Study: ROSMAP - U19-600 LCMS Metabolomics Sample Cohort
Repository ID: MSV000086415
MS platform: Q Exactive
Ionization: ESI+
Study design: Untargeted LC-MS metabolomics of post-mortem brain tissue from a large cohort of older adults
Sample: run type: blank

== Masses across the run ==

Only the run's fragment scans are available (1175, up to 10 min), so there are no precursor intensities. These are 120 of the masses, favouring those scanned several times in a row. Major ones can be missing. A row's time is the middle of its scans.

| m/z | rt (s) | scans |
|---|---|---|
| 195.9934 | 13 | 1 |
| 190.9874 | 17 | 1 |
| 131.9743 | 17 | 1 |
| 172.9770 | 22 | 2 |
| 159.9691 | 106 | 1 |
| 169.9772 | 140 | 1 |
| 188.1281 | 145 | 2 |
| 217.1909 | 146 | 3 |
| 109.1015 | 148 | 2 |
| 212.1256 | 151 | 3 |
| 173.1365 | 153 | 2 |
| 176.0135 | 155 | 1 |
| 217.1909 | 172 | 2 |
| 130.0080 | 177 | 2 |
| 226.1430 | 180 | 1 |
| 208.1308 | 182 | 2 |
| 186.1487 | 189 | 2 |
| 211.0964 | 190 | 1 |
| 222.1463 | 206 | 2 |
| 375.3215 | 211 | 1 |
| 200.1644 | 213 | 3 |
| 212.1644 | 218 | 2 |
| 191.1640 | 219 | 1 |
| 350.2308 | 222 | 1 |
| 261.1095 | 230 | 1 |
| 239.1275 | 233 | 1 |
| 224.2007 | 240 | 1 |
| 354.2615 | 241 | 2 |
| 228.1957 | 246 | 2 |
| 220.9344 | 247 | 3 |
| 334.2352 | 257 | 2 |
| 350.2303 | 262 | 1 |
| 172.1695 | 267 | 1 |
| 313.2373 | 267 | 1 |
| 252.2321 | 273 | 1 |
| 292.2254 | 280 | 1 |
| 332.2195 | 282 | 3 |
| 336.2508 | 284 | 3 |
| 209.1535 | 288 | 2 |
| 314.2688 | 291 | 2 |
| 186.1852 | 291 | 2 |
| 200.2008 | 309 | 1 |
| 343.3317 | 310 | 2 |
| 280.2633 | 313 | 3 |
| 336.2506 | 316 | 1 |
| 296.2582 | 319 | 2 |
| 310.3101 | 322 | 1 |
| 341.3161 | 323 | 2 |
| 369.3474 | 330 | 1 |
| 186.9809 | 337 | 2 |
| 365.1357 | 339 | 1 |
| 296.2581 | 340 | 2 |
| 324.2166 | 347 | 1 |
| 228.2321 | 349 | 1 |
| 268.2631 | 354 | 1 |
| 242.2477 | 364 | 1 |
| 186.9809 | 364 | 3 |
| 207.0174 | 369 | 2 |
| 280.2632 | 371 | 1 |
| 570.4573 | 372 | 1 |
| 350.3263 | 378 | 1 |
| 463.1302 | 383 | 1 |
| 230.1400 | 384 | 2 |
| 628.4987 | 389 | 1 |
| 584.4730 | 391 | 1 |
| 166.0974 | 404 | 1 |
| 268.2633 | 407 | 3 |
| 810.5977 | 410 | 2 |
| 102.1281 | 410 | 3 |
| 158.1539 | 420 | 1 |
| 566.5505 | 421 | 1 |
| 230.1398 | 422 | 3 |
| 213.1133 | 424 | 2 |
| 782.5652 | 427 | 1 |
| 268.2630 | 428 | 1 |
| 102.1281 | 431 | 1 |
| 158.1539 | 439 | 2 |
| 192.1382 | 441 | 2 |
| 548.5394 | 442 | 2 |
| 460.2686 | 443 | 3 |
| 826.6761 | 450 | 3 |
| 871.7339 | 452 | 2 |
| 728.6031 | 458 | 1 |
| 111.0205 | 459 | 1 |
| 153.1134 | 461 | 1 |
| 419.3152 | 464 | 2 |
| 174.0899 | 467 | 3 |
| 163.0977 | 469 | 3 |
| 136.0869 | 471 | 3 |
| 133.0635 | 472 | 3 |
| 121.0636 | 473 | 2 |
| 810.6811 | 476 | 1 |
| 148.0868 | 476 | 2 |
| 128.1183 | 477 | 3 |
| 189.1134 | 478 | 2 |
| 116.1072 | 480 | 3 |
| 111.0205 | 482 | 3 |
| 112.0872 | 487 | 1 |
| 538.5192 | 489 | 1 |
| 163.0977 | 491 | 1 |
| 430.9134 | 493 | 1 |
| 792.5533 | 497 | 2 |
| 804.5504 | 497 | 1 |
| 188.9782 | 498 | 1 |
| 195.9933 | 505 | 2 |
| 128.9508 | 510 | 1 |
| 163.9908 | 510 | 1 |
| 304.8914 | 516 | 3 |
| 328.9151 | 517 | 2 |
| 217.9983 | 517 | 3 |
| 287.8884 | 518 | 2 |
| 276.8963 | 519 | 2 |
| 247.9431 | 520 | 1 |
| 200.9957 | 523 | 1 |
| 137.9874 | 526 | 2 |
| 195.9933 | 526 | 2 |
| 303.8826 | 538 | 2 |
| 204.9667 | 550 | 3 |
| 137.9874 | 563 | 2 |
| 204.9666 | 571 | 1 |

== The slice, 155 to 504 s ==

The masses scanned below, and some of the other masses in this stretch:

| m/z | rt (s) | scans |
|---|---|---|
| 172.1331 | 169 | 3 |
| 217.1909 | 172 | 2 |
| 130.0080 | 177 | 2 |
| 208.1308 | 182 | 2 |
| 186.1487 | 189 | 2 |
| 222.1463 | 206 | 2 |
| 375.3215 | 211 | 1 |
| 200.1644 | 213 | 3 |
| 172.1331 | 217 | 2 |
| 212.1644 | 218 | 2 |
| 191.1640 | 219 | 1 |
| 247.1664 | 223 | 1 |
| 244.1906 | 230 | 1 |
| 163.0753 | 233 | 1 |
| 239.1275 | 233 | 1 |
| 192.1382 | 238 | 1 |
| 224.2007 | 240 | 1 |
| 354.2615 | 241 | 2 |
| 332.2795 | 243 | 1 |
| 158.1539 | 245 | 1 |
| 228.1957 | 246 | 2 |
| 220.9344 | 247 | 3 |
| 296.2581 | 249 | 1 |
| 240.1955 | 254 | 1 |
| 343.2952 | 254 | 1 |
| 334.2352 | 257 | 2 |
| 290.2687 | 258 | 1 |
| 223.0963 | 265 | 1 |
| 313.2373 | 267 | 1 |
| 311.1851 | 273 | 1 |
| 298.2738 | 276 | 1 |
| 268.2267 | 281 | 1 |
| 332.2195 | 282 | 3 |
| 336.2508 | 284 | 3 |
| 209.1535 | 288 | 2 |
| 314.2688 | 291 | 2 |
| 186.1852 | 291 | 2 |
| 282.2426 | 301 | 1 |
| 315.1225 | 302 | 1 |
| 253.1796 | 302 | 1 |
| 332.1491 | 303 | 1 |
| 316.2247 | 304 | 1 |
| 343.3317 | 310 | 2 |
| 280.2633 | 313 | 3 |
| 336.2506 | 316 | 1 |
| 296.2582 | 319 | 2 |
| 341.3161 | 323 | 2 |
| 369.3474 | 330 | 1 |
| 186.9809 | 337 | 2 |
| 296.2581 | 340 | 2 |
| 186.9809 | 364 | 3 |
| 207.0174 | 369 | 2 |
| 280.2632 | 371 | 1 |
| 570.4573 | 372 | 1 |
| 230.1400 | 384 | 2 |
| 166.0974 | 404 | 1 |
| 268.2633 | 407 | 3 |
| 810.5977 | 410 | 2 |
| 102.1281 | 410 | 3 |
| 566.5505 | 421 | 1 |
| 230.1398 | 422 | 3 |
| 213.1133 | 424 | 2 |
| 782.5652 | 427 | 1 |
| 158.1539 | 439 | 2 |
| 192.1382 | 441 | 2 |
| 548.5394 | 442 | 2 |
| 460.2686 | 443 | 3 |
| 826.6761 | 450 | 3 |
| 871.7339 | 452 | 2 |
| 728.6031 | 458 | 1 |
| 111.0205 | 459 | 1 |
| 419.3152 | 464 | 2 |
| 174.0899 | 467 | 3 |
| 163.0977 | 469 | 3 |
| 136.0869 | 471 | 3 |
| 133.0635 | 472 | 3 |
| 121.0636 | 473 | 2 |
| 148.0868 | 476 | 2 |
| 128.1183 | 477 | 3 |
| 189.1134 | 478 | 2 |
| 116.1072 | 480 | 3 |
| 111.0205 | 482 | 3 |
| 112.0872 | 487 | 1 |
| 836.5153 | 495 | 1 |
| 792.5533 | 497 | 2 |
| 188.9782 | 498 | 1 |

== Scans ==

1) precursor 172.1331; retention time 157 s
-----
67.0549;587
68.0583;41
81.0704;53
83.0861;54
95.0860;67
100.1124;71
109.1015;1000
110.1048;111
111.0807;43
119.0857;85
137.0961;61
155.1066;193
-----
Ion C9H18NO2+, likely [M+NH4]+ of C9H14O2; structure open. (p = 0.95).
Peak formulas, by exact mass: m/z 155.1066 C9H15O2+ (NH3 lost); m/z 137.0961 C9H13O+ (H2O + NH3 lost); m/z 119.0857 C9H11+ (2 H2O + NH3 lost); m/z 111.0807 C7H11O+ (C2H7NO lost); m/z 109.1015 C8H13+ (CH5NO2 lost); m/z 95.0860 C7H11+ (C2H7NO2 lost); m/z 83.0861 C6H11+ (C3H7NO2 lost); m/z 81.0704 C6H9+ (C3H9NO2 lost); m/z 67.0549 C5H7+ (C4H11NO2 lost)

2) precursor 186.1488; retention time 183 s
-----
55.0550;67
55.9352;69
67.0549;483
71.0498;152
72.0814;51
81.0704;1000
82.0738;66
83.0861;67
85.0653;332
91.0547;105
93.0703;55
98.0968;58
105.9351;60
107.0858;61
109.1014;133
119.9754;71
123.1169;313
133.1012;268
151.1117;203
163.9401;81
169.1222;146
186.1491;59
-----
Ion formula C10H20NO2+; adduct and structure open. (p = 1.00).
Peak formulas, by exact mass: m/z 186.1491 precursor; m/z 169.1222 C10H17O2+ (NH3 lost); m/z 151.1117 C10H15O+ (H2O + NH3 lost); m/z 133.1012 C10H13+ (2 H2O + NH3 lost); m/z 123.1169 C9H15+ (CH5NO2 lost); m/z 109.1014 C8H13+ (C2H7NO2 lost); m/z 107.0858 C8H11+; m/z 93.0703 C7H9+; m/z 91.0547 C7H7+; m/z 85.0653 C5H9O+ (C5H11NO lost); m/z 83.0861 C6H11+ (C4H9NO2 lost); m/z 81.0704 C6H9+ (C4H11NO2 lost); m/z 71.0498 C4H7O+ (C6H13NO lost); m/z 67.0549 C5H7+ (C5H13NO2 lost); m/z 55.0550 C4H7+ (C6H13NO2 lost)

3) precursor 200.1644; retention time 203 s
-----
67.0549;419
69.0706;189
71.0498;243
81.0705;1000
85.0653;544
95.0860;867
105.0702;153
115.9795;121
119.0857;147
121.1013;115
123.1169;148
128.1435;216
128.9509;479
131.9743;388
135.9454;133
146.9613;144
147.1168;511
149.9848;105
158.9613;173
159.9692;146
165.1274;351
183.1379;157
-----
Ion formula C11H22NO2+; adduct and structure open. (p = 0.96).
Peak formulas, by exact mass: m/z 183.1379 C11H19O2+ (NH3 lost); m/z 165.1274 C11H17O+ (H2O + NH3 lost); m/z 147.1168 C11H15+ (2 H2O + NH3 lost); m/z 123.1169 C9H15+ (C2H7NO2 lost); m/z 121.1013 C9H13+; m/z 119.0857 C9H11+; m/z 105.0702 C8H9+; m/z 95.0860 C7H11+ (C4H11NO2 lost); m/z 85.0653 C5H9O+ (C6H13NO lost); m/z 81.0705 C6H9+ (C5H13NO2 lost); m/z 71.0498 C4H7O+ (C7H15NO lost); m/z 69.0706 C5H9+ (C6H13NO2 lost); m/z 67.0549 C5H7+ (C6H15NO2 lost)

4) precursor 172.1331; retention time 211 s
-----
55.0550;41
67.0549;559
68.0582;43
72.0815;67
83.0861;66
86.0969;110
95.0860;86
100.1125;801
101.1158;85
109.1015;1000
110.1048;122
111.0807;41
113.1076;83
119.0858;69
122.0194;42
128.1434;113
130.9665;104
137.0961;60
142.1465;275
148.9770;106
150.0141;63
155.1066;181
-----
Ion formula C9H18NO2+; adduct and structure open. (p = 1.00).
Peak formulas, by exact mass: m/z 155.1066 C9H15O2+ (NH3 lost); m/z 137.0961 C9H13O+ (H2O + NH3 lost); m/z 119.0858 C9H11+ (2 H2O + NH3 lost); m/z 111.0807 C7H11O+ (C2H7NO lost); m/z 109.1015 C8H13+ (CH5NO2 lost); m/z 95.0860 C7H11+ (C2H7NO2 lost); m/z 83.0861 C6H11+ (C3H7NO2 lost); m/z 67.0549 C5H7+ (C4H11NO2 lost); m/z 55.0550 C4H7+ (C5H11NO2 lost)

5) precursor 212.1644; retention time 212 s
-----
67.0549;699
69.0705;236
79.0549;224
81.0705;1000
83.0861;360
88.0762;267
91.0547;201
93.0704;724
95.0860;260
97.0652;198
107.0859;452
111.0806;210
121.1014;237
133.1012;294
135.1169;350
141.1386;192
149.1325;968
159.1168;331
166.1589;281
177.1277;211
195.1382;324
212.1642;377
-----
Ion formula C12H22NO2+; adduct and structure open. (p = 1.00).
Peak formulas, by exact mass: m/z 212.1642 precursor; m/z 195.1382 C12H19O2+ (NH3 lost); m/z 177.1277 C12H17O+ (H2O + NH3 lost); m/z 166.1589 C11H20N+ (CH2O2 lost); m/z 159.1168 C12H15+ (2 H2O + NH3 lost); m/z 149.1325 C11H17+ (CH5NO2 lost); m/z 135.1169 C10H15+ (C2H7NO2 lost); m/z 133.1012 C10H13+; m/z 121.1014 C9H13+ (C3H9NO2 lost); m/z 111.0806 C7H11O+ (C5H11NO lost); m/z 107.0859 C8H11+ (C4H11NO2 lost); m/z 97.0652 C6H9O+ (C6H13NO lost); m/z 95.0860 C7H11+ (C5H11NO2 lost); m/z 93.0704 C7H9+ (C5H13NO2 lost); m/z 91.0547 C7H7+; m/z 83.0861 C6H11+ (C6H11NO2 lost); m/z 81.0705 C6H9+ (C6H13NO2 lost); m/z 79.0549 C6H7+ (C6H15NO2 lost); m/z 69.0705 C5H9+ (C7H13NO2 lost); m/z 67.0549 C5H7+ (C7H15NO2 lost)

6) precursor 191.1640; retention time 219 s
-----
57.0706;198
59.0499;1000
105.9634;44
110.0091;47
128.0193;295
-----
Ion C10H23O3+, likely [M+H]+ of C10H22O3; structure open. (p = 0.91).
Peak formulas, by exact mass: m/z 59.0499 C3H7O+ (C7H16O2 lost); m/z 57.0706 C4H9+ (C6H14O3 lost)
Structure candidates for C10H22O3 [M+H]+, most likely first: 1-(1-butoxypropan-2-yloxy)propan-2-ol, CCCCOCC(C)OCC(C)O, p=27%; 2-(2-butoxypropoxy)propan-1-ol, CCCCOC(C)COC(C)CO, p=5%; 3-(3-butoxypropoxy)propan-1-ol, CCCCOCCCOCCCO (in silico), p=3%; 1-(2-butoxypropoxy)propan-2-ol, CCCCOC(C)COCC(C)O, p=3%; none of these, p=62%

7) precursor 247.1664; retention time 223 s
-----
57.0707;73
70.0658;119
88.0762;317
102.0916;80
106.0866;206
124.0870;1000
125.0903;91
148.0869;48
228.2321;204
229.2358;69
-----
Ion formula C12H19N6+; adduct and structure open. (p = 0.97).
Peak formulas, by exact mass: m/z 148.0869 C8H10N3+ (C4H9N3 lost); m/z 124.0870 C6H10N3+ (C6H9N3 lost); m/z 70.0658 C4H8N+ (C8H11N5 lost); m/z 57.0707 C4H9+ (C8H10N6 lost)

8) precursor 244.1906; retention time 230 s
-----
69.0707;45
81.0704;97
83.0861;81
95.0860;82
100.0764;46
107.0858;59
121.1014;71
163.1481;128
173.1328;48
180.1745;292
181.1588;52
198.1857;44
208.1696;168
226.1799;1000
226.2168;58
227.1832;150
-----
Ion C13H26NO3+, likely [M+H]+ of C13H25NO3; structure open. (p = 0.97).
Peak formulas, by exact mass: m/z 226.1799 C13H24NO2+ (H2O lost); m/z 208.1696 C13H22NO+ (2 H2O lost); m/z 198.1857 C12H24NO+ (CH2O2 lost); m/z 181.1588 C12H21O+ (CH5NO2 lost); m/z 180.1745 C12H22N+ (CH2O2 + H2O lost); m/z 173.1328 C13H17+; m/z 163.1481 C12H19+; m/z 121.1014 C9H13+; m/z 107.0858 C8H11+; m/z 100.0764 C5H10NO+ (C8H16O2 lost); m/z 95.0860 C7H11+ (C6H15NO3 lost); m/z 83.0861 C6H11+ (C7H15NO3 lost); m/z 81.0704 C6H9+ (C7H17NO3 lost); m/z 69.0707 C5H9+ (C8H17NO3 lost)
Structure candidates for C13H25NO3 [M+H]+, most likely first: 13-amino-13-oxotridecanoic acid, NC(=O)CCCCCCCCCCCC(=O)O (in silico), p=21%; none of these, p=79%

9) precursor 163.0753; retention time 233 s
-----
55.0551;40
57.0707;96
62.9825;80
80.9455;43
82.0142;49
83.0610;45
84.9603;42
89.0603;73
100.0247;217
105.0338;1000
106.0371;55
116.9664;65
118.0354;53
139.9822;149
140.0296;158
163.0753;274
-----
Ion formula C10H11O2+; adduct and structure open. (p = 0.98).
Peak formulas, by exact mass: m/z 163.0753 precursor; m/z 105.0338 C7H5O+ (C3H6O lost); m/z 55.0551 C4H7+ (C6H4O2 lost)

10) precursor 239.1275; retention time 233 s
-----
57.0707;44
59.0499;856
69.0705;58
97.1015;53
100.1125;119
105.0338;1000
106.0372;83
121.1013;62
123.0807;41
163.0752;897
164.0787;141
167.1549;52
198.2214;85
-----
Ion C13H19O4+, likely [M+H]+ of C13H18O4; structure open. (p = 0.97).
Peak formulas, by exact mass: m/z 163.0752 C10H11O2+ (C3H8O2 lost); m/z 123.0807 C8H11O+ (C5H8O3 lost); m/z 121.1013 C9H13+ (C4H6O4 lost); m/z 105.0338 C7H5O+ (C6H14O3 lost); m/z 97.1015 C7H13+ (C6H6O4 lost); m/z 69.0705 C5H9+ (C8H10O4 lost); m/z 59.0499 C3H7O+ (C10H12O3 lost); m/z 57.0707 C4H9+ (C9H10O4 lost)
Structure candidates for C13H18O4 [M+H]+, most likely first: 1-(1-hydroxypropan-2-yloxy)propan-2-yl benzoate, CC(CO)OCC(C)OC(=O)c1ccccc1, p=5%; 3-(3-hydroxypropoxy)propyl benzoate, O=C(OCCCOCCCO)c1ccccc1, p=4%; 1-(2-hydroxypropoxy)propan-2-yl benzoate, CC(O)COCC(C)OC(=O)c1ccccc1, p=3%; none of these, p=88%

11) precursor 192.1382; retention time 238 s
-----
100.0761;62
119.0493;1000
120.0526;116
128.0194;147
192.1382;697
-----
Ion formula C12H18NO+; adduct and structure open. (p = 1.00). Likely class: Benzene and substituted derivatives.
Peak formulas, by exact mass: m/z 192.1382 precursor; m/z 119.0493 C8H7O+ (C4H11N lost); m/z 100.0761 C5H10NO+ (C7H8 lost)

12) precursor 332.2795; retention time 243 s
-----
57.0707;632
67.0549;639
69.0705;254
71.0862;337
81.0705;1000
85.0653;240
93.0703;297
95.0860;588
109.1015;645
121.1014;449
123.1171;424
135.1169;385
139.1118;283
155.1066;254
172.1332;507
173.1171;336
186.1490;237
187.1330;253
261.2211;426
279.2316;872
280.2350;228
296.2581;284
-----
Ion formula C18H38NO4+; adduct and structure open. (p = 1.00).
Peak formulas, by exact mass: m/z 296.2581 C18H34NO2+ (2 H2O lost); m/z 279.2316 C18H31O2+ (2 H2O + NH3 lost); m/z 261.2211 C18H29O+; m/z 187.1330 C10H19O3+ (C8H19NO lost); m/z 186.1490 C10H20NO2+ (C8H18O2 lost); m/z 173.1171 C9H17O3+ (C9H21NO lost); m/z 172.1332 C9H18NO2+ (C9H20O2 lost); m/z 155.1066 C9H15O2+; m/z 139.1118 C9H15O+; m/z 135.1169 C10H15+; m/z 123.1171 C9H15+; m/z 121.1014 C9H13+; m/z 109.1015 C8H13+; m/z 95.0860 C7H11+; m/z 93.0703 C7H9+; m/z 85.0653 C5H9O+; m/z 81.0705 C6H9+; m/z 71.0862 C5H11+; m/z 69.0705 C5H9+; m/z 67.0549 C5H7+; m/z 57.0707 C4H9+

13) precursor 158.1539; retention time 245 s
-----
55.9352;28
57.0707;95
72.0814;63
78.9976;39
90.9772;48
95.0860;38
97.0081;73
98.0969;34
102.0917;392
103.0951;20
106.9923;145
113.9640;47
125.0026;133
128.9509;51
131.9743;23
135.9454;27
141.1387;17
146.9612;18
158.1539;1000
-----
Ion formula C9H20NO+; adduct and structure open. (p = 1.00).
Peak formulas, by exact mass: m/z 158.1539 precursor; m/z 102.0917 C5H12NO+ (C4H8 lost); m/z 98.0969 C6H12N+ (C3H8O lost); m/z 95.0860 C7H11+; m/z 72.0814 C4H10N+ (C5H10O lost); m/z 57.0707 C4H9+ (C5H11NO lost)

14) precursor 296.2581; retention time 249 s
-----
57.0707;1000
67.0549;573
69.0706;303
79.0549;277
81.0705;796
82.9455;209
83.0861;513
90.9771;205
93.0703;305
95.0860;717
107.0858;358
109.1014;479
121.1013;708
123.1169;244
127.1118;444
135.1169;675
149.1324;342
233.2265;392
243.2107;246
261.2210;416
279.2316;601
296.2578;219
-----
Ion formula C18H34NO2+; adduct and structure open. (p = 1.00).
Peak formulas, by exact mass: m/z 296.2578 precursor; m/z 279.2316 C18H31O2+ (NH3 lost); m/z 261.2210 C18H29O+ (H2O + NH3 lost); m/z 243.2107 C18H27+ (2 H2O + NH3 lost); m/z 233.2265 C17H29+ (CH5NO2 lost); m/z 149.1324 C11H17+ (C7H17NO2 lost); m/z 135.1169 C10H15+ (C8H19NO2 lost); m/z 127.1118 C8H15O+ (C10H19NO lost); m/z 123.1169 C9H15+ (C9H19NO2 lost); m/z 121.1013 C9H13+ (C9H21NO2 lost); m/z 109.1014 C8H13+ (C10H21NO2 lost); m/z 107.0858 C8H11+ (C10H23NO2 lost); m/z 95.0860 C7H11+; m/z 93.0703 C7H9+; m/z 83.0861 C6H11+; m/z 81.0705 C6H9+; m/z 79.0549 C6H7+; m/z 69.0706 C5H9+; m/z 67.0549 C5H7+; m/z 57.0707 C4H9+

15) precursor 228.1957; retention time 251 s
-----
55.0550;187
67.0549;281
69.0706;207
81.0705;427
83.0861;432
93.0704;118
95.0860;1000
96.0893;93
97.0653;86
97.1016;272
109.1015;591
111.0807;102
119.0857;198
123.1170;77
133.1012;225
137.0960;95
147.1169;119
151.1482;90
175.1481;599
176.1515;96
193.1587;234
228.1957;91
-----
Ion formula C13H26NO2+; adduct and structure open. (p = 1.00). Likely class: Fatty Acyls.
Peak formulas, by exact mass: m/z 228.1957 precursor; m/z 193.1587 C13H21O+ (H2O + NH3 lost); m/z 175.1481 C13H19+ (2 H2O + NH3 lost); m/z 151.1482 C11H19+ (C2H7NO2 lost); m/z 147.1169 C11H15+; m/z 133.1012 C10H13+; m/z 123.1170 C9H15+ (C4H11NO2 lost); m/z 119.0857 C9H11+; m/z 111.0807 C7H11O+ (C6H15NO lost); m/z 109.1015 C8H13+ (C5H13NO2 lost); m/z 97.1016 C7H13+ (C6H13NO2 lost); m/z 97.0653 C6H9O+ (C7H17NO lost); m/z 95.0860 C7H11+ (C6H15NO2 lost); m/z 93.0704 C7H9+; m/z 83.0861 C6H11+ (C7H15NO2 lost); m/z 81.0705 C6H9+ (C7H17NO2 lost); m/z 69.0706 C5H9+ (C8H17NO2 lost); m/z 67.0549 C5H7+ (C8H19NO2 lost); m/z 55.0550 C4H7+ (C9H19NO2 lost)

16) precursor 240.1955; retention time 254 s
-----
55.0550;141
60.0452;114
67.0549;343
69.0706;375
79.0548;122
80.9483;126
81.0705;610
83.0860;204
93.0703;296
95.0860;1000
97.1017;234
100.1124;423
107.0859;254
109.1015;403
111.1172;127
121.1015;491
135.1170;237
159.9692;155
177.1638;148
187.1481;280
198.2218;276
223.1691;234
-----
Ion formula C14H26NO2+; adduct and structure open. (p = 0.99).
Peak formulas, by exact mass: m/z 223.1691 C14H23O2+ (NH3 lost); m/z 187.1481 C14H19+ (2 H2O + NH3 lost); m/z 177.1638 C13H21+ (CH5NO2 lost); m/z 135.1170 C10H15+ (C4H11NO2 lost); m/z 121.1015 C9H13+ (C5H13NO2 lost); m/z 111.1172 C8H15+ (C6H11NO2 lost); m/z 109.1015 C8H13+ (C6H13NO2 lost); m/z 107.0859 C8H11+ (C6H15NO2 lost); m/z 97.1017 C7H13+ (C7H13NO2 lost); m/z 95.0860 C7H11+ (C7H15NO2 lost); m/z 93.0703 C7H9+ (C7H17NO2 lost); m/z 83.0860 C6H11+ (C8H15NO2 lost); m/z 81.0705 C6H9+ (C8H17NO2 lost); m/z 79.0548 C6H7+ (C8H19NO2 lost); m/z 69.0706 C5H9+ (C9H17NO2 lost); m/z 67.0549 C5H7+ (C9H19NO2 lost); m/z 55.0550 C4H7+ (C10H19NO2 lost)

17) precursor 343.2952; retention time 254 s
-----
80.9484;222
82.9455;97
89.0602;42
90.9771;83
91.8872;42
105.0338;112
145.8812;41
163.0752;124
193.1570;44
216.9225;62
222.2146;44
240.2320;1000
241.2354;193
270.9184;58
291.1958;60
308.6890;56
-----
Ion formula C19H39N2O3+; adduct and structure open. (p = 0.99). Likely class: Carboxylic acids and derivatives.
Peak formulas, by exact mass: m/z 240.2320 C15H30NO+ (C4H9NO2 lost); m/z 163.0752 C10H11O2+; m/z 105.0338 C7H5O+

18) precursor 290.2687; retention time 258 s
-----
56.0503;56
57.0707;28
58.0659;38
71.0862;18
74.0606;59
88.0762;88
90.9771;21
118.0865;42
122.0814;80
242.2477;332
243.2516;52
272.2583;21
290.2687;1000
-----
Ion C16H36NO3+, likely [M+H]+ of C16H35NO3; structure open. (p = 0.90). Likely class: Organonitrogen compounds.
Peak formulas, by exact mass: m/z 290.2687 precursor; m/z 272.2583 C16H34NO2+ (H2O lost); m/z 242.2477 C15H32NO+ (CH4O2 lost); m/z 122.0814 C4H12NO3+ (C12H24 lost); m/z 118.0865 C5H12NO2+ (C11H24O lost); m/z 88.0762 C4H10NO+; m/z 74.0606 C3H8NO+; m/z 71.0862 C5H11+; m/z 58.0659 C3H8N+; m/z 57.0707 C4H9+; m/z 56.0503 C3H6N+
Structure candidates for C16H35NO3 [M+H]+, most likely first: N,N-bis(2-hydroxyethyl)dodecan-1-amine oxide, CCCCCCCCCCCC[N+]([O-])(CCO)CCO, p=49%; none of these, p=51%

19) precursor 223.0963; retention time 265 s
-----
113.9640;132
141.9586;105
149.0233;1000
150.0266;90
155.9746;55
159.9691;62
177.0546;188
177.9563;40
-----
[M+H]+ of C12H14O4: Diethyl phthalate, CCOC(=O)c1ccccc1C(=O)OCC. (p = 0.95). Likely class: Benzene and substituted derivatives.
Peak formulas, by exact mass: m/z 177.0546 C10H9O3+ (C2H6O lost); m/z 149.0233 C8H5O3+ (C4H10O lost)
Structure candidates for C12H14O4 [M+H]+, most likely first: Diethyl phthalate, CCOC(=O)c1ccccc1C(=O)OCC, p=95%; none of these, p=5%

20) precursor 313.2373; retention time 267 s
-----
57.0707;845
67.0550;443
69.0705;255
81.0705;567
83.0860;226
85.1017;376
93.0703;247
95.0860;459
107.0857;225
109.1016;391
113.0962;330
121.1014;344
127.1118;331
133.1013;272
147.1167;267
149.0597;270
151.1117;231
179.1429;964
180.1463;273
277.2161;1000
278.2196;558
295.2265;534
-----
Ion formula C18H33O4+; adduct and structure open. (p = 1.00).
Peak formulas, by exact mass: m/z 295.2265 C18H31O3+ (H2O lost); m/z 277.2161 C18H29O2+ (2 H2O lost); m/z 179.1429 C12H19O+ (C6H14O3 lost); m/z 151.1117 C10H15O+ (C8H18O3 lost); m/z 149.0597 C9H9O2+; m/z 147.1167 C11H15+; m/z 133.1013 C10H13+; m/z 127.1118 C8H15O+ (C10H18O3 lost); m/z 121.1014 C9H13+ (C9H20O4 lost); m/z 113.0962 C7H13O+; m/z 109.1016 C8H13+; m/z 107.0857 C8H11+; m/z 95.0860 C7H11+; m/z 93.0703 C7H9+; m/z 85.1017 C6H13+; m/z 83.0860 C6H11+; m/z 81.0705 C6H9+; m/z 69.0705 C5H9+; m/z 67.0550 C5H7+; m/z 57.0707 C4H9+

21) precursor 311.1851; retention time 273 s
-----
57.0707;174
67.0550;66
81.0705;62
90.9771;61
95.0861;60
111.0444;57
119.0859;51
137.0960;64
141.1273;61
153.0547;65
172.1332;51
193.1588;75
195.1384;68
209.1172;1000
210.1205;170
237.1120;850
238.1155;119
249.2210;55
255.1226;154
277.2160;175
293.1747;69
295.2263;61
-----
Ion formula probably C17H27O5+. (p = 0.85).
Peak formulas, by exact mass: m/z 293.1747 C17H25O4+ (H2O lost); m/z 255.1226 C13H19O5+ (C4H8 lost); m/z 237.1120 C13H17O4+ (C4H10O lost); m/z 209.1172 C12H17O3+ (C5H10O2 lost); m/z 195.1384 C12H19O2+ (C5H8O3 lost); m/z 193.1588 C13H21O+ (C4H6O4 lost); m/z 153.0547 C8H9O3+ (C9H18O2 lost); m/z 141.1273 C9H17O+ (C8H10O4 lost); m/z 137.0960 C9H13O+ (C8H14O4 lost); m/z 119.0859 C9H11+ (C8H16O5 lost); m/z 111.0444 C6H7O2+; m/z 95.0861 C7H11+; m/z 81.0705 C6H9+; m/z 67.0550 C5H7+; m/z 57.0707 C4H9+

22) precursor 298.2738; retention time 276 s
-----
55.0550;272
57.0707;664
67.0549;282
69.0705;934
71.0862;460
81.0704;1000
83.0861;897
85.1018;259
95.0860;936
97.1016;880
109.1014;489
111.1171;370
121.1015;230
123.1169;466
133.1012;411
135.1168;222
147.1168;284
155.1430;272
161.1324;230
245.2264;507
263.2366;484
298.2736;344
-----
Ion formula C18H36NO2+; adduct and structure open. (p = 1.00).
Peak formulas, by exact mass: m/z 298.2736 precursor; m/z 263.2366 C18H31O+ (H2O + NH3 lost); m/z 245.2264 C18H29+ (2 H2O + NH3 lost); m/z 161.1324 C12H17+; m/z 155.1430 C10H19O+ (C8H17NO lost); m/z 147.1168 C11H15+; m/z 135.1168 C10H15+; m/z 133.1012 C10H13+; m/z 123.1169 C9H15+ (C9H21NO2 lost); m/z 121.1015 C9H13+; m/z 111.1171 C8H15+ (C10H21NO2 lost); m/z 109.1014 C8H13+ (C10H23NO2 lost); m/z 97.1016 C7H13+; m/z 95.0860 C7H11+; m/z 85.1018 C6H13+; m/z 83.0861 C6H11+; m/z 81.0704 C6H9+; m/z 71.0862 C5H11+; m/z 69.0705 C5H9+; m/z 67.0549 C5H7+; m/z 57.0707 C4H9+; m/z 55.0550 C4H7+

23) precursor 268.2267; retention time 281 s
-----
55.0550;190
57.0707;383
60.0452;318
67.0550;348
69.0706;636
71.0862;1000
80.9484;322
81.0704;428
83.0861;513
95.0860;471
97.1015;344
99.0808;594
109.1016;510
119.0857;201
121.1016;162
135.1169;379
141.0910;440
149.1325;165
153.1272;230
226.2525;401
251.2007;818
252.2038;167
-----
Ion formula C16H30NO2+; adduct and structure open. (p = 0.96).
Peak formulas, by exact mass: m/z 251.2007 C16H27O2+ (NH3 lost); m/z 153.1272 C10H17O+ (C6H13NO lost); m/z 149.1325 C11H17+ (C5H13NO2 lost); m/z 141.0910 C8H13O2+ (C8H17N lost); m/z 135.1169 C10H15+ (C6H15NO2 lost); m/z 121.1016 C9H13+ (C7H17NO2 lost); m/z 119.0857 C9H11+; m/z 109.1016 C8H13+ (C8H17NO2 lost); m/z 99.0808 C6H11O+ (C10H19NO lost); m/z 97.1015 C7H13+ (C9H17NO2 lost); m/z 95.0860 C7H11+ (C9H19NO2 lost); m/z 83.0861 C6H11+ (C10H19NO2 lost); m/z 81.0704 C6H9+ (C10H21NO2 lost); m/z 71.0862 C5H11+ (C11H19NO2 lost); m/z 69.0706 C5H9+ (C11H21NO2 lost); m/z 67.0550 C5H7+; m/z 60.0452 C2H6NO+; m/z 57.0707 C4H9+; m/z 55.0550 C4H7+

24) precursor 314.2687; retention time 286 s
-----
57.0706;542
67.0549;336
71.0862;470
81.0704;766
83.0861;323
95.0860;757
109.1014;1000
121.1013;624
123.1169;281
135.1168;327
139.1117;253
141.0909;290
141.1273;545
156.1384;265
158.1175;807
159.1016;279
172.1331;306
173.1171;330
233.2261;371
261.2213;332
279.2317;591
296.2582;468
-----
Ion formula C18H36NO3+; adduct and structure open. (p = 0.99). Likely class: Fatty Acyls.
Peak formulas, by exact mass: m/z 296.2582 C18H34NO2+ (H2O lost); m/z 279.2317 C18H31O2+ (H2O + NH3 lost); m/z 261.2213 C18H29O+ (2 H2O + NH3 lost); m/z 233.2261 C17H29+; m/z 173.1171 C9H17O3+ (C9H19N lost); m/z 172.1331 C9H18NO2+ (C9H18O lost); m/z 159.1016 C8H15O3+ (C10H21N lost); m/z 158.1175 C8H16NO2+ (C10H20O lost); m/z 156.1384 C9H18NO+ (C9H18O2 lost); m/z 141.1273 C9H17O+ (C9H19NO2 lost); m/z 141.0909 C8H13O2+ (C10H23NO lost); m/z 139.1117 C9H15O+ (C9H21NO2 lost); m/z 135.1168 C10H15+; m/z 123.1169 C9H15+ (C9H21NO3 lost); m/z 121.1013 C9H13+; m/z 109.1014 C8H13+; m/z 95.0860 C7H11+; m/z 83.0861 C6H11+; m/z 81.0704 C6H9+; m/z 71.0862 C5H11+; m/z 67.0549 C5H7+; m/z 57.0706 C4H9+

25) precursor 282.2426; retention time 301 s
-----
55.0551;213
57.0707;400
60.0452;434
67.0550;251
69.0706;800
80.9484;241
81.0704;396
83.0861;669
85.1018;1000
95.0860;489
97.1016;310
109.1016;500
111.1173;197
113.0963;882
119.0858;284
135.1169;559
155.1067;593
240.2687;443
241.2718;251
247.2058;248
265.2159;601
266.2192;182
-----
Ion formula C17H32NO2+; adduct and structure open. (p = 0.97).
Peak formulas, by exact mass: m/z 265.2159 C17H29O2+ (NH3 lost); m/z 247.2058 C17H27O+ (H2O + NH3 lost); m/z 155.1067 C9H15O2+ (C8H17N lost); m/z 135.1169 C10H15+ (C7H17NO2 lost); m/z 119.0858 C9H11+; m/z 113.0963 C7H13O+ (C10H19NO lost); m/z 111.1173 C8H15+ (C9H17NO2 lost); m/z 109.1016 C8H13+ (C9H19NO2 lost); m/z 97.1016 C7H13+ (C10H19NO2 lost); m/z 95.0860 C7H11+ (C10H21NO2 lost); m/z 85.1018 C6H13+ (C11H19NO2 lost); m/z 83.0861 C6H11+ (C11H21NO2 lost); m/z 81.0704 C6H9+; m/z 69.0706 C5H9+; m/z 67.0550 C5H7+; m/z 60.0452 C2H6NO+; m/z 57.0707 C4H9+; m/z 55.0551 C4H7+

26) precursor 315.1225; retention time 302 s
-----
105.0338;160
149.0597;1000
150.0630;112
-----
Likely Diethylene glycol dibenzoate, O=C(OCCOCCOC(=O)c1ccccc1)c1ccccc1 (C18H18O5, [M+H]+). (p = 0.84).
Peak formulas, by exact mass: m/z 149.0597 C9H9O2+ (C9H10O3 lost); m/z 105.0338 C7H5O+ benzoyl
Structure candidates for C18H18O5 [M+H]+, most likely first: Diethylene glycol dibenzoate, O=C(OCCOCCOC(=O)c1ccccc1)c1ccccc1, p=84%; none of these, p=16%

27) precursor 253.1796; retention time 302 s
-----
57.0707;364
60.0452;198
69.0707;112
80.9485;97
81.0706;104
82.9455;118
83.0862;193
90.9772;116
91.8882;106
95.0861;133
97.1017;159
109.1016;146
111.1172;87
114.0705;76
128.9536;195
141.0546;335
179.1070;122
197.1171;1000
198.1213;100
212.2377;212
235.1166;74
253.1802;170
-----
Ion C15H25O3+, likely [M+H]+ of C15H24O3; structure open. (p = 0.95).
Peak formulas, by exact mass: m/z 253.1802 precursor; m/z 197.1171 C11H17O3+ (C4H8 lost); m/z 179.1070 C11H15O2+ (C4H10O lost); m/z 141.0546 C7H9O3+ (C8H16 lost); m/z 111.1172 C8H15+ (C7H10O3 lost); m/z 109.1016 C8H13+ (C7H12O3 lost); m/z 97.1017 C7H13+ (C8H12O3 lost); m/z 95.0861 C7H11+ (C8H14O3 lost); m/z 83.0862 C6H11+ (C9H14O3 lost); m/z 81.0706 C6H9+ (C9H16O3 lost); m/z 69.0707 C5H9+ (C10H16O3 lost); m/z 57.0707 C4H9+ (C11H16O3 lost)

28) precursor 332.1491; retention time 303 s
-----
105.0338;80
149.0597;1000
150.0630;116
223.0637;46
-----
Elutes with scan 26, and the two masses fit one molecule, C18H18O5, as [M+H]+ there and [M+NH4]+ here. [M+NH4]+ of C18H18O5: Diethylene glycol dibenzoate, O=C(OCCOCCOC(=O)c1ccccc1)c1ccccc1. (p = 0.97). Likely class: Benzene and substituted derivatives.
Peak formulas, by exact mass: m/z 149.0597 C9H9O2+ (C9H13NO3 lost); m/z 105.0338 C7H5O+ benzoyl
Structure candidates for C18H18O5 [M+NH4]+, most likely first: Diethylene glycol dibenzoate, O=C(OCCOCCOC(=O)c1ccccc1)c1ccccc1, p=97%; none of these, p=3%

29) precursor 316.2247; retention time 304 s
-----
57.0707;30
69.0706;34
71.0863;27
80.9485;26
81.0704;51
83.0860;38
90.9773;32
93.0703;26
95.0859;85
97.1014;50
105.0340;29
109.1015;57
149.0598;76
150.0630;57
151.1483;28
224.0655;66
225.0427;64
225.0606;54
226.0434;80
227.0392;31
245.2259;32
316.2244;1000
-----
Ion formula C18H31NNaO2+; adduct and structure open. Another ion of the same compound would help confirm this. (p = 0.98).
Peak formulas, by exact mass: m/z 316.2244 precursor; m/z 245.2259 C18H29+ (H2NNaO2 lost); m/z 151.1483 C11H19+ (C7H12NNaO2 lost); m/z 149.0598 C9H9O2+; m/z 109.1015 C8H13+; m/z 105.0340 C7H5O+; m/z 97.1014 C7H13+; m/z 95.0859 C7H11+; m/z 93.0703 C7H9+; m/z 83.0860 C6H11+; m/z 81.0704 C6H9+; m/z 71.0863 C5H11+; m/z 69.0706 C5H9+; m/z 57.0707 C4H9+

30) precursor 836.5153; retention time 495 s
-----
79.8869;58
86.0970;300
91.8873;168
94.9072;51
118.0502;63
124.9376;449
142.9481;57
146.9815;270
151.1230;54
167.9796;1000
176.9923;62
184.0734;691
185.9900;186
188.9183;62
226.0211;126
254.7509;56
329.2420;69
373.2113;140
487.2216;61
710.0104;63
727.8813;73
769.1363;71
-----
Low-mass fragments fit 151.1230 C9H15N2+, 118.0502 C4H8NO3+, 86.0970 C5H12N+. Formula: undetermined. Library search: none.

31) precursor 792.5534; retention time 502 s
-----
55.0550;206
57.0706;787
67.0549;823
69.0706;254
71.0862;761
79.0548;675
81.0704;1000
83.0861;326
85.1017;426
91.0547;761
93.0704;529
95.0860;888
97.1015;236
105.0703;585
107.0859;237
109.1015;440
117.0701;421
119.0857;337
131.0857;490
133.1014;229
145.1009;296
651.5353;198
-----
Lipid PE 40:6 (C45H78NO8P, [M+H]+); chains and positions are not fixed. (p = 0.91).
Peak formulas, by exact mass: m/z 651.5353 C43H71O4+ (C2H8NO4P lost); m/z 145.1009 C11H13+; m/z 133.1014 C10H13+; m/z 131.0857 C10H11+; m/z 119.0857 C9H11+; m/z 117.0701 C9H9+; m/z 109.1015 C8H13+; m/z 107.0859 C8H11+; m/z 105.0703 C8H9+; m/z 97.1015 C7H13+; m/z 95.0860 C7H11+; m/z 93.0704 C7H9+; m/z 91.0547 C7H7+; m/z 85.1017 C6H13+; m/z 83.0861 C6H11+; m/z 81.0704 C6H9+; m/z 79.0548 C6H7+; m/z 71.0862 C5H11+; m/z 69.0706 C5H9+; m/z 67.0549 C5H7+; m/z 57.0706 C4H9+; m/z 55.0550 C4H7+

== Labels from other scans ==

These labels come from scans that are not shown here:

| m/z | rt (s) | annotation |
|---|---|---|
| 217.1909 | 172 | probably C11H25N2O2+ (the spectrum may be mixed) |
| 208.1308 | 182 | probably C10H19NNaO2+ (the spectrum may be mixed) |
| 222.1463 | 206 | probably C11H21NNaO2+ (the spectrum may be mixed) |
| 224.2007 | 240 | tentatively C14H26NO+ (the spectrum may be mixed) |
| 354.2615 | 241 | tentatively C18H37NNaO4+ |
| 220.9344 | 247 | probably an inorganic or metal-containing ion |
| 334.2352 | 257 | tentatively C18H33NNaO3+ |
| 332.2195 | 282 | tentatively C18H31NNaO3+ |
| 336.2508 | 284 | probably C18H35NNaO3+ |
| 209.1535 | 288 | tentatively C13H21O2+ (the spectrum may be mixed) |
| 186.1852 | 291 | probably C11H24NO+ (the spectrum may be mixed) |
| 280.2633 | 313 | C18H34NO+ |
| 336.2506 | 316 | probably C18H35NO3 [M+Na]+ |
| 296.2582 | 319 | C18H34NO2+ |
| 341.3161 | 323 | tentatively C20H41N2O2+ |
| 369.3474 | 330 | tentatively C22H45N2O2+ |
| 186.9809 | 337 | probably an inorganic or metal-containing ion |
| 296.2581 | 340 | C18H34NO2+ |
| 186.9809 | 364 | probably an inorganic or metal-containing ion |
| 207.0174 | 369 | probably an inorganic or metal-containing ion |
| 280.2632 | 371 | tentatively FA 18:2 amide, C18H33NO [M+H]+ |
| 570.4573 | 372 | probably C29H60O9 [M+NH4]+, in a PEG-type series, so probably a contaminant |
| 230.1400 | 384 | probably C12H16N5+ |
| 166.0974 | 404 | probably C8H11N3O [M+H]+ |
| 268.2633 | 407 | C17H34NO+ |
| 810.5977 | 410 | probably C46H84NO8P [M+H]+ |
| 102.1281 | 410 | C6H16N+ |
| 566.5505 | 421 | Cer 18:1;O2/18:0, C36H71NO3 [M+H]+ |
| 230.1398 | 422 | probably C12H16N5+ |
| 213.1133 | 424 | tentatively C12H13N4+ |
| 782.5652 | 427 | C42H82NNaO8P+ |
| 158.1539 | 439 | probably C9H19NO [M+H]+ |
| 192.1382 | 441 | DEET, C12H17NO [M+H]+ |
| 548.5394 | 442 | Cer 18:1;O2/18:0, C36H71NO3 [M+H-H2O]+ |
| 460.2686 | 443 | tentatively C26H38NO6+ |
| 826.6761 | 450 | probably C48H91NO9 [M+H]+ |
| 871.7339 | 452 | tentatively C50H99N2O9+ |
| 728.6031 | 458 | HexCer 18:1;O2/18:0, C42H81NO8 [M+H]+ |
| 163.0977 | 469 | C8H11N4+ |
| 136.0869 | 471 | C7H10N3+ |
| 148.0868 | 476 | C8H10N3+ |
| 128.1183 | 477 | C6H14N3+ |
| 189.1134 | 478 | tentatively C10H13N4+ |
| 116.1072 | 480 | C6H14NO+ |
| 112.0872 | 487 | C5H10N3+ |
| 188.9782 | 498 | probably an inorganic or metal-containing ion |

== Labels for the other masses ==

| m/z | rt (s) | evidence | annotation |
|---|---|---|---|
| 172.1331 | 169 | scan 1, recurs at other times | probably C9H14O2 [M+NH4]+ (perhaps background, or a peak's tail) |
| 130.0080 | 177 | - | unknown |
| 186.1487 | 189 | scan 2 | C10H20NO2+ |
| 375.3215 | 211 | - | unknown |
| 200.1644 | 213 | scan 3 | C11H22NO2+ |
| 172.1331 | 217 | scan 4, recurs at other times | C9H18NO2+ (perhaps background, or a peak's tail) |
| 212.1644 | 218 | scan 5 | C12H22NO2+ |
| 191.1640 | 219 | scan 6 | probably C10H22O3 [M+H]+ |
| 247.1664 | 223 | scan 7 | C12H19N6+ |
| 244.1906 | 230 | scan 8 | probably C13H25NO3 [M+H]+ |
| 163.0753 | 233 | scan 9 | C10H11O2+ |
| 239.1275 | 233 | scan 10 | probably C13H18O4 [M+H]+ |
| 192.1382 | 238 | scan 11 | C12H18NO+ |
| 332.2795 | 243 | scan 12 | C18H38NO4+ |
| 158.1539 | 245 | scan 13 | C9H20NO+ |
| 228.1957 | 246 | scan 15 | C13H26NO2+ |
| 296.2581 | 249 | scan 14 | C18H34NO2+ |
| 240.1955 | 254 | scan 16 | C14H26NO2+ |
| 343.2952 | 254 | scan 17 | C19H39N2O3+ |
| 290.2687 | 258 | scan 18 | probably C16H35NO3 [M+H]+ |
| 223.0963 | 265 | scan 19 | Diethyl phthalate, C12H14O4 [M+H]+, usually a lab contaminant |
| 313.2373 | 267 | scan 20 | C18H33O4+ |
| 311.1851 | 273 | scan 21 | tentatively C17H27O5+ |
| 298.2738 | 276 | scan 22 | C18H36NO2+ |
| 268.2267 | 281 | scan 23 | C16H30NO2+ |
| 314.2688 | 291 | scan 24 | C18H36NO3+ |
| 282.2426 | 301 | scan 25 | C17H32NO2+ |
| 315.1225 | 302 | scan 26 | likely Diethylene glycol dibenzoate, C18H18O5 [M+H]+, usually a lab contaminant |
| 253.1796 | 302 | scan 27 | probably C15H24O3 [M+H]+ |
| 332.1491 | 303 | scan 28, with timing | probably [M+NH4]+ of the molecule that gives 315.1225 (likely Diethylene glycol dibenzoate), usually a lab contaminant |
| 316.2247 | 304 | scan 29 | probably C18H31NNaO2+ |
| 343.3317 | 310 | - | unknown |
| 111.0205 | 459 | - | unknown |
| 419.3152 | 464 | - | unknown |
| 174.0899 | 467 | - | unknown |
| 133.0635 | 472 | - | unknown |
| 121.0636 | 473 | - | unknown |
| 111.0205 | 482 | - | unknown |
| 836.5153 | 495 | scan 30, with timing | probably [M+2Na-H]+ of the molecule that gives 792.5533 (PE 40:6) |
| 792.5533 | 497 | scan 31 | PE 40:6, C45H78NO8P [M+H]+ |

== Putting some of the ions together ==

- At 302 s, 2 masses probably come from one molecule, likely Diethylene glycol dibenzoate (C18H18O5), usually a lab contaminant: 315.1225 [M+H]+ and 332.1491 [M+NH4]+.
- At 497 s, 2 masses probably come from one molecule, PE 40:6 (C45H78NO8P): 792.5533 [M+H]+ and 836.5153 [M+2Na-H]+.